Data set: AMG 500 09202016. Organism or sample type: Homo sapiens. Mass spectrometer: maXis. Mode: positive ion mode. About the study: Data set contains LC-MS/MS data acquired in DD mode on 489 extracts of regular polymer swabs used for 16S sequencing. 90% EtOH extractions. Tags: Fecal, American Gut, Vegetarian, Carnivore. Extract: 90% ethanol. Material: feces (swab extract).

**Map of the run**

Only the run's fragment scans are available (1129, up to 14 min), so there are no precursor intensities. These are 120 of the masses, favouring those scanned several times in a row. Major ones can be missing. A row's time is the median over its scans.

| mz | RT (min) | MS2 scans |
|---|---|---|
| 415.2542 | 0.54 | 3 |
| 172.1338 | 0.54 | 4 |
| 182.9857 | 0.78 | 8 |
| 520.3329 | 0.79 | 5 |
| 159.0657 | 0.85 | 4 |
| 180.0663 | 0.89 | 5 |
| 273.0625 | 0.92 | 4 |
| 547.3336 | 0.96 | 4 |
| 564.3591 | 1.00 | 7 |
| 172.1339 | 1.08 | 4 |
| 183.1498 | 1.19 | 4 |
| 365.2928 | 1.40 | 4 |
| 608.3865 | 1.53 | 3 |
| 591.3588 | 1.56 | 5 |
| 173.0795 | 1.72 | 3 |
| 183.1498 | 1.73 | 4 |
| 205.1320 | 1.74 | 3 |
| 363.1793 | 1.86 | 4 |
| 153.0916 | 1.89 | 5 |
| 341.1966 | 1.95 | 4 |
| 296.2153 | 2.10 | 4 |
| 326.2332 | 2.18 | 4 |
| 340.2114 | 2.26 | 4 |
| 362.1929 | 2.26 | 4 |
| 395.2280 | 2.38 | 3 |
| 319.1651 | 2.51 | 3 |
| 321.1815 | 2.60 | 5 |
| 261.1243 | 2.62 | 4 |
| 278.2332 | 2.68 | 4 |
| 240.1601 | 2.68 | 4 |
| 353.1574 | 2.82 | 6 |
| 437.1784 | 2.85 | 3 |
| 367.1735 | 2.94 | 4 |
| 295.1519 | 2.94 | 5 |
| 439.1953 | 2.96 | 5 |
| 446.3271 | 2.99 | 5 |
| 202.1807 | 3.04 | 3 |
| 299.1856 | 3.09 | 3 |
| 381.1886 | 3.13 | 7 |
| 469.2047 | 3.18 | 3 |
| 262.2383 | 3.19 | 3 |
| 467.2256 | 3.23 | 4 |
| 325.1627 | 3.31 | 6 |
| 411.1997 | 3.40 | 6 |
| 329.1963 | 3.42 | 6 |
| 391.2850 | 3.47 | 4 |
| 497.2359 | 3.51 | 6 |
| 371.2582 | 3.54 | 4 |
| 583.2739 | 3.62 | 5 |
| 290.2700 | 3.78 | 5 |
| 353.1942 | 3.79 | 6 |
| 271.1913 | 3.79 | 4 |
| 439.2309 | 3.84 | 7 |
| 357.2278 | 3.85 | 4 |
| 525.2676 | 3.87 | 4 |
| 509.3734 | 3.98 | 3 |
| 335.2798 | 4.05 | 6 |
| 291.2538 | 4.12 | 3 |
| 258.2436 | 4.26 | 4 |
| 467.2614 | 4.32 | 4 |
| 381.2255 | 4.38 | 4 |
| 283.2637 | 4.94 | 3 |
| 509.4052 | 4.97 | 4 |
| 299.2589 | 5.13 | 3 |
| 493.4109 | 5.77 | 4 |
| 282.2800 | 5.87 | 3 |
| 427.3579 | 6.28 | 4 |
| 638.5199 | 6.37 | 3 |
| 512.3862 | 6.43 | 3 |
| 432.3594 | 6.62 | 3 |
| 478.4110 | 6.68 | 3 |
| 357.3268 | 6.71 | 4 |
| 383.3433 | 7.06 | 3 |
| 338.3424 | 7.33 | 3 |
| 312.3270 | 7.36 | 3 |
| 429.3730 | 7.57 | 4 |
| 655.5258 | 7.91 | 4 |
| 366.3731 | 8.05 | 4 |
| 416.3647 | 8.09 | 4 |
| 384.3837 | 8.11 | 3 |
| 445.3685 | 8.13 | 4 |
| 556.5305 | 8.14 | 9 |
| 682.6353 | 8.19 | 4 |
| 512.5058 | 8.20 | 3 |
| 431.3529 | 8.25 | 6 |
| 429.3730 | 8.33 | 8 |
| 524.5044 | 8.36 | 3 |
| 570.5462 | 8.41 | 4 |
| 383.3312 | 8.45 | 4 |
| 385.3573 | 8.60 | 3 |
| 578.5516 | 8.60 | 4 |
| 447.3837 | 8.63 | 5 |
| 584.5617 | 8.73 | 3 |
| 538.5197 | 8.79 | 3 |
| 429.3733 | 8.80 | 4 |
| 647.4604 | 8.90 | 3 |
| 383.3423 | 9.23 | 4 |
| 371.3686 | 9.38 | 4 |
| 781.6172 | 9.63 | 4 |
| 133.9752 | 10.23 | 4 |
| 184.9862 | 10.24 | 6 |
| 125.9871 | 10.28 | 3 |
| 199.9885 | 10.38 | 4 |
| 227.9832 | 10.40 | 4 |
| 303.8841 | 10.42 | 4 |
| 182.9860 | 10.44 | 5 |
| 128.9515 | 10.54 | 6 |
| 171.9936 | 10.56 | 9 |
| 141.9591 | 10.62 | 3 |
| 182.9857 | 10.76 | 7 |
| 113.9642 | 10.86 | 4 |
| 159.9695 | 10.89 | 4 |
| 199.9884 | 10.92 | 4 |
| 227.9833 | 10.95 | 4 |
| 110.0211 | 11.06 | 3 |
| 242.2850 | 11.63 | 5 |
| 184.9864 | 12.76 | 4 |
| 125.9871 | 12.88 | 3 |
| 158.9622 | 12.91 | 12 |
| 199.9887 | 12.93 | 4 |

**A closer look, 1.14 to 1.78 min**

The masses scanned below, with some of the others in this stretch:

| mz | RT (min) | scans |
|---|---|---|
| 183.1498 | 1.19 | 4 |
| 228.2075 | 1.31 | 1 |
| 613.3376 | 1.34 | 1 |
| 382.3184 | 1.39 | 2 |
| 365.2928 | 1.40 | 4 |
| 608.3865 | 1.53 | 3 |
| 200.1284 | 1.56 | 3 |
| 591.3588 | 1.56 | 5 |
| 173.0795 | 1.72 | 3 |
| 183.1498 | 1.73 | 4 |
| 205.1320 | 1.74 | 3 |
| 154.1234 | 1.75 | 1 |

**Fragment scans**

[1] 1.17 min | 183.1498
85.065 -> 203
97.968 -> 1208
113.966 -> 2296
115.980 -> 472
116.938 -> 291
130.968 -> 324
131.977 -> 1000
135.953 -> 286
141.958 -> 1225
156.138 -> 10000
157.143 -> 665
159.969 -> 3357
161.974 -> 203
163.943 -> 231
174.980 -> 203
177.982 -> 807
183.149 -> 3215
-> Composition C10H19N2O+; not identified further. A better scan would help confirm this.

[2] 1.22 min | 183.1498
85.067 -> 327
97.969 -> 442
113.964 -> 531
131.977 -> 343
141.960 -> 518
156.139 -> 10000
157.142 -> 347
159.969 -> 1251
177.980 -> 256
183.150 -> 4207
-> C10H19N2O+; most likely C10H18N2O as [M+H]+. No structure assigned.
Annotated peaks:
  156.139 C9H18NO+ (HCN lost)
  183.150 C10H19N2O+ precursor

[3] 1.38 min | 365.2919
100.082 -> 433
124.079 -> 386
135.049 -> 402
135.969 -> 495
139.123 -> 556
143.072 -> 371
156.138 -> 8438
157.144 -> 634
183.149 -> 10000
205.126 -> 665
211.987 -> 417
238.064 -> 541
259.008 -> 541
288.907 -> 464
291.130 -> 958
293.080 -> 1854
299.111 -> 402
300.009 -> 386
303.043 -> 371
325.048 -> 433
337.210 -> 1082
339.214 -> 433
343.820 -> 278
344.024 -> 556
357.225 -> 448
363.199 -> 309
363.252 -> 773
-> Tentative composition C20H37N4O2+. Another ion of the same compound would help confirm this.

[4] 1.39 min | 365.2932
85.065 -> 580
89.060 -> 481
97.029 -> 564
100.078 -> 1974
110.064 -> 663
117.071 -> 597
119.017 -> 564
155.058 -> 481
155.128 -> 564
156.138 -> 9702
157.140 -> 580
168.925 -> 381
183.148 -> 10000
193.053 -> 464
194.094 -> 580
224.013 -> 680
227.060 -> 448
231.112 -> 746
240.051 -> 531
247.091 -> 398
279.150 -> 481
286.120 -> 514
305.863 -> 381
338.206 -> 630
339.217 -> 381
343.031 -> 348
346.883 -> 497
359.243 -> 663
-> Possibly a dimer of the ion at 183.148. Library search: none. No confident formula. Fragments with one fitting formula: 117.071 C9H9+, 97.029 C5H5O2+, 85.065 C5H9O+.

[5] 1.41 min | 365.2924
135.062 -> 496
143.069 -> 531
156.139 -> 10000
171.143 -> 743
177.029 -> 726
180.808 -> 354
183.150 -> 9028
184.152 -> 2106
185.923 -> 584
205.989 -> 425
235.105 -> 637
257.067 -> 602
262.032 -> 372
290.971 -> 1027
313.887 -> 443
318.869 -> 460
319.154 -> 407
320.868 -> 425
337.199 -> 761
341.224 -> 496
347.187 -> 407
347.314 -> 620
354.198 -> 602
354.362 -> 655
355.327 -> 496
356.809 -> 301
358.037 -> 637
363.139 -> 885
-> Tentative composition C20H37N4O2+. Another ion of the same compound would help confirm this.
Annotated peaks:
  156.139 C9H18NO+
  183.150 C10H19N2O+

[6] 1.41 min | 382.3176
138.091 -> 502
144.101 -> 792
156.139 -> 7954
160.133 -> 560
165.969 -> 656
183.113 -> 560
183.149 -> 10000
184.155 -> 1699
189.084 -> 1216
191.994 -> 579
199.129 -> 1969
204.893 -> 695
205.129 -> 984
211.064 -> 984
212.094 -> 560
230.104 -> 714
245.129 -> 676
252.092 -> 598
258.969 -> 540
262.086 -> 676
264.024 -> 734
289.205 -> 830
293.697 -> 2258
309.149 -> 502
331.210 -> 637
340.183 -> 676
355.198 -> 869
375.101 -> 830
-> Tentative composition C20H40N5O2+. Another ion of the same compound would help confirm this.
Annotated peaks:
  156.139 C9H18NO+

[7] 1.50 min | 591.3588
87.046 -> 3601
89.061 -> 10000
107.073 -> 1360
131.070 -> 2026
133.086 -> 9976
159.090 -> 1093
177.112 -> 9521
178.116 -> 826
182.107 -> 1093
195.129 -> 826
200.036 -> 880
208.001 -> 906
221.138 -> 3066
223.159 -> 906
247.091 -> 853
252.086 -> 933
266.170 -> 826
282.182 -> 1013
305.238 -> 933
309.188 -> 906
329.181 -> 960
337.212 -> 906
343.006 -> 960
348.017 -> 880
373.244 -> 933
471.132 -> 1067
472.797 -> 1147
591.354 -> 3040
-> Likely HO-PEG13-OH, OCCOCCOCCOCCOCCOCCOCCOCCOCCOCCOCCOCCOCCO (C26H54O14, [M+H]+). Class: Organooxygen compounds.
Annotated peaks:
  87.046 C4H7O2+
  89.061 C4H9O2+ (*CCOCCO)
  131.070 C6H11O3+
  133.086 C6H13O3+ (*CCOCCOCCO)
  177.112 C8H17O4+ (*CCOCCOCCOCCO)
Possible structures for C26H54O14 [M+H]+ (probability):
  HO-PEG13-OH, OCCOCCOCCOCCOCCOCCOCCOCCOCCOCCOCCOCCOCCO 0.83
  something else 0.17

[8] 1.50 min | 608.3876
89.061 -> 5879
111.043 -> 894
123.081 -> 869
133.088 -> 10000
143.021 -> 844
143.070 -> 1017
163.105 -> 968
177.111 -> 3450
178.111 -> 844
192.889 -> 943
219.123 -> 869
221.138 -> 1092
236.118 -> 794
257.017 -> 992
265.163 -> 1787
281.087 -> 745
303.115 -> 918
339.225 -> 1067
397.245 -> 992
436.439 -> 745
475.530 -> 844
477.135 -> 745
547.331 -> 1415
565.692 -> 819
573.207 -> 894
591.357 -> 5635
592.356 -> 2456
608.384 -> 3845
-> Elutes with scan 7, and the two masses fit one molecule, C26H54O14, as [M+H]+ there and [M+NH4]+ here. So this ion is probably C26H58NO14+.

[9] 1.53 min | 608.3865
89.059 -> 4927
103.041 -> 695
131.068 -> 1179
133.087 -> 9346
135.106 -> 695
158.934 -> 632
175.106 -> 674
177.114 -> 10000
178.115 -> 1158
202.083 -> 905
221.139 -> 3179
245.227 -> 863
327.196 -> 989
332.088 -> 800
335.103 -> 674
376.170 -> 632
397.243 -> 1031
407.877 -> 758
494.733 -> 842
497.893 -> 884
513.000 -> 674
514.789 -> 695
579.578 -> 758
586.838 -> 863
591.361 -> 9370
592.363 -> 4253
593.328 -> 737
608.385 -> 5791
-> Elutes with scan 7, and the two masses fit one molecule, C26H54O14, as [M+H]+ there and [M+NH4]+ here. Likely HO-PEG13-OH, OCCOCCOCCOCCOCCOCCOCCOCCOCCOCCOCCOCCOCCO (C26H54O14, [M+NH4]+). A better scan would help confirm this.
Annotated peaks:
  133.087 C6H13O3+ (*CCOCCOCCO)
  177.114 C8H17O4+ (*CCOCCOCCOCCO)
  221.139 C10H21O5+ (*CCOCCOCCOCCOCCO)
  245.227 C18H29+
  327.196 C21H27O3+
  591.361 C26H55O14+ (NH3 lost)
  608.385 C26H58NO14+ precursor
Possible structures for C26H54O14 [M+NH4]+ (probability):
  HO-PEG13-OH, OCCOCCOCCOCCOCCOCCOCCOCCOCCOCCOCCOCCOCCO 0.78
  something else 0.22

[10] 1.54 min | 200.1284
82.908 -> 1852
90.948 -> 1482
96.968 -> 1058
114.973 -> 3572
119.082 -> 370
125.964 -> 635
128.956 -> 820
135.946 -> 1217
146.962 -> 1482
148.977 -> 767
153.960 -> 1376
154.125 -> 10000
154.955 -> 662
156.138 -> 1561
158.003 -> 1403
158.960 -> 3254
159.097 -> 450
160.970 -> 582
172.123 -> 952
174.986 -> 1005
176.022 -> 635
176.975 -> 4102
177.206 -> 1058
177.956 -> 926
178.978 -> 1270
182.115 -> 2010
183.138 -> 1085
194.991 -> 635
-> Composition C10H18NO3+; not identified further. Some main peaks are unassigned, so the spectrum may be mixed.

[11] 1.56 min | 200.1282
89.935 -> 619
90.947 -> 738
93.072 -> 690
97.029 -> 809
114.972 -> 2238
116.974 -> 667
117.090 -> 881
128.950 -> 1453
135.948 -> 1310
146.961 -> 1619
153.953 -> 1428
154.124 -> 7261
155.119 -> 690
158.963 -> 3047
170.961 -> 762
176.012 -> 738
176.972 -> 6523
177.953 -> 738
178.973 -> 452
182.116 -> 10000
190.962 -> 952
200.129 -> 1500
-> Composition C10H18NO3+; not identified further.

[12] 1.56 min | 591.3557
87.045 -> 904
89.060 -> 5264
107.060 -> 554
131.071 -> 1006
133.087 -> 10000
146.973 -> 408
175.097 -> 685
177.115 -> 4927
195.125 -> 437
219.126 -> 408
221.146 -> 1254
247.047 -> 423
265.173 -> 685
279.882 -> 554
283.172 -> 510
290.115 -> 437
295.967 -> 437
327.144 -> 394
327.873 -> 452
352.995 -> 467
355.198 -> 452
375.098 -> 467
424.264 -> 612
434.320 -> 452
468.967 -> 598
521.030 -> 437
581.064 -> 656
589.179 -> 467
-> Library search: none. No confident formula. Fragments with one fitting formula: 133.087 C6H13O3+, 131.071 C6H11O3+, 107.060 C6H7N2+, 89.060 C4H9O2+, 87.045 C4H7O2+. Commonly read as 133.087 (polyethylene glycol unit), 89.060 (polyethylene glycol unit), though other structures fit.

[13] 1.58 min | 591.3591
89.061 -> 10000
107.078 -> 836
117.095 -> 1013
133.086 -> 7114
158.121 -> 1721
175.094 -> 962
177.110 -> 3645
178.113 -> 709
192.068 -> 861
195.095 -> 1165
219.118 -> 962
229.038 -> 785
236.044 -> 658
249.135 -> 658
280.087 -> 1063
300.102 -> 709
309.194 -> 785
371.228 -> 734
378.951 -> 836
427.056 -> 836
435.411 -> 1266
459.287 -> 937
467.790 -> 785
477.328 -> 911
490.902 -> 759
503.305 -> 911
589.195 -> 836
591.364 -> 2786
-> Likely HO-PEG13-OH, OCCOCCOCCOCCOCCOCCOCCOCCOCCOCCOCCOCCOCCO (C26H54O14, [M+H]+). Class: Organooxygen compounds.
Annotated peaks:
  89.061 C4H9O2+ (*CCOCCO)
  133.086 C6H13O3+ (*CCOCCOCCO)
  219.118 C17H15+
  249.135 C11H21O6+
  309.194 C14H29O7+ (*CCOCCOCCOCCOCCOCCOCCO)
  591.364 C26H55O14+ precursor
Possible structures for C26H54O14 [M+H]+ (probability):
  HO-PEG13-OH, OCCOCCOCCOCCOCCOCCOCCOCCOCCOCCOCCOCCOCCO 0.83
  something else 0.17

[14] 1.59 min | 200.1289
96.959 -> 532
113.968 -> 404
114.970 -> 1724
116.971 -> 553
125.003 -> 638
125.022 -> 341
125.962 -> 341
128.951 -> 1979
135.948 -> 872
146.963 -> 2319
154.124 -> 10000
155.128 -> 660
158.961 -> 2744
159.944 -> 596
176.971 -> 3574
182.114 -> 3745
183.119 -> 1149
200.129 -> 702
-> Composition C10H18NO3+; not identified further.

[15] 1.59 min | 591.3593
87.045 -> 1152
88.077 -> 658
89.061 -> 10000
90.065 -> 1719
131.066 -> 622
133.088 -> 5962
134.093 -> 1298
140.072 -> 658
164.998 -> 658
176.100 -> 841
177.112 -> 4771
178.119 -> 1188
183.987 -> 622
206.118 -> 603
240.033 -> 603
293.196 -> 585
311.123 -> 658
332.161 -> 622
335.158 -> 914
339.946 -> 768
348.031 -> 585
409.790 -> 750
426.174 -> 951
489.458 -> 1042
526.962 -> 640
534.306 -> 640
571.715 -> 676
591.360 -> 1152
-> Likely HO-PEG13-OH, OCCOCCOCCOCCOCCOCCOCCOCCOCCOCCOCCOCCOCCO (C26H54O14, [M+H]+).

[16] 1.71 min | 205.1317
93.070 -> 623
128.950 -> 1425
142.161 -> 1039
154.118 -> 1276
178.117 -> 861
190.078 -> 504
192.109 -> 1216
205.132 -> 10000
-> Composition C10H18N2NaO+; not identified further. A better scan would help confirm this.

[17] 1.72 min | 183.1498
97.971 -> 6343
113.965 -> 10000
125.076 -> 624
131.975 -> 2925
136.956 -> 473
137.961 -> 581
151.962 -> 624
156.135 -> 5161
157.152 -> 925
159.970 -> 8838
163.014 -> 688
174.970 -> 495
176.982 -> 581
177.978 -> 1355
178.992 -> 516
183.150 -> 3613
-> Composition C10H19N2O+; not identified further. A better scan would help confirm this. Some main peaks are unassigned, so the spectrum may be mixed.

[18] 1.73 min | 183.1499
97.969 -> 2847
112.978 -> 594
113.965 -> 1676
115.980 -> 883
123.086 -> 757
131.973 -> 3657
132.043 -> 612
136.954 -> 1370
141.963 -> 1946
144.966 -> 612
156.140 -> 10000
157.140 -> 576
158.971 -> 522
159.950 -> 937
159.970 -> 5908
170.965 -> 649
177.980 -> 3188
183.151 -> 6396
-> Composition C10H19N2O+; not identified further. A better scan would help confirm this. Some main peaks are unassigned, so the spectrum may be mixed.

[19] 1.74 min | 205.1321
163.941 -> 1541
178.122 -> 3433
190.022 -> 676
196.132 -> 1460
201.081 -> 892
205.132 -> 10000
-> Tentative composition C10H18N2NaO+. A better scan would help confirm this.

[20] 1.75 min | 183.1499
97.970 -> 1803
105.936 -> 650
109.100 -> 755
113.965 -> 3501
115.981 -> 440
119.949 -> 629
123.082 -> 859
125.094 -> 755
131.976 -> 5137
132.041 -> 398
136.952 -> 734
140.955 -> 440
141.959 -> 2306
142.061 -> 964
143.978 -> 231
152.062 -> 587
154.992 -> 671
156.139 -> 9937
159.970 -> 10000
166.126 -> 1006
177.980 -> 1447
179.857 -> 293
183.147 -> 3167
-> C10H19N2O+; most likely C10H18N2O as [M+H]+. No structure assigned. Some main peaks are unassigned, so the spectrum may be mixed.

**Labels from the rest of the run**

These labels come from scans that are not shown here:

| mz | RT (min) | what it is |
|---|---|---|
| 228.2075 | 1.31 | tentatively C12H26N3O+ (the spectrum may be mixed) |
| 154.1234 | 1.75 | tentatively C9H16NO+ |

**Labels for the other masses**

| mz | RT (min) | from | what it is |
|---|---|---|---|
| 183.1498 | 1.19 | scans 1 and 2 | probably C10H18N2O [M+H]+ |
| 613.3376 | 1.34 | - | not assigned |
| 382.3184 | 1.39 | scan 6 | tentatively C20H40N5O2+ |
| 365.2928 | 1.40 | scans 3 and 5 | tentatively C20H37N4O2+ |
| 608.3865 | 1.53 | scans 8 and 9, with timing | probably [M+NH4]+ of the molecule that gives 591.3588 (likely HO-PEG13-OH), usually a lab contaminant |
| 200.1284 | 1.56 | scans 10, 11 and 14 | probably C10H18NO3+ (the spectrum may be mixed) |
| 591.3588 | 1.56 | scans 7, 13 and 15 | likely HO-PEG13-OH, C26H54O14 [M+H]+, usually a lab contaminant |
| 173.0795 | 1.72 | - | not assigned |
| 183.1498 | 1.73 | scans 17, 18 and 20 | probably C10H18N2O [M+H]+ (the spectrum may be mixed) |
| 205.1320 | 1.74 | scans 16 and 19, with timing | probably [M+Na]+ of the molecule that gives 183.1498 (C10H18N2O) |

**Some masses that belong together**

- At 1.56 min, 2 masses probably come from one molecule, likely HO-PEG13-OH (C26H54O14), usually a lab contaminant: 591.3588 [M+H]+ and 608.3865 [M+NH4]+.
- At 1.73 min, 2 masses probably come from one molecule, C10H18N2O: 183.1498 [M+H]+ and 205.1320 [M+Na]+.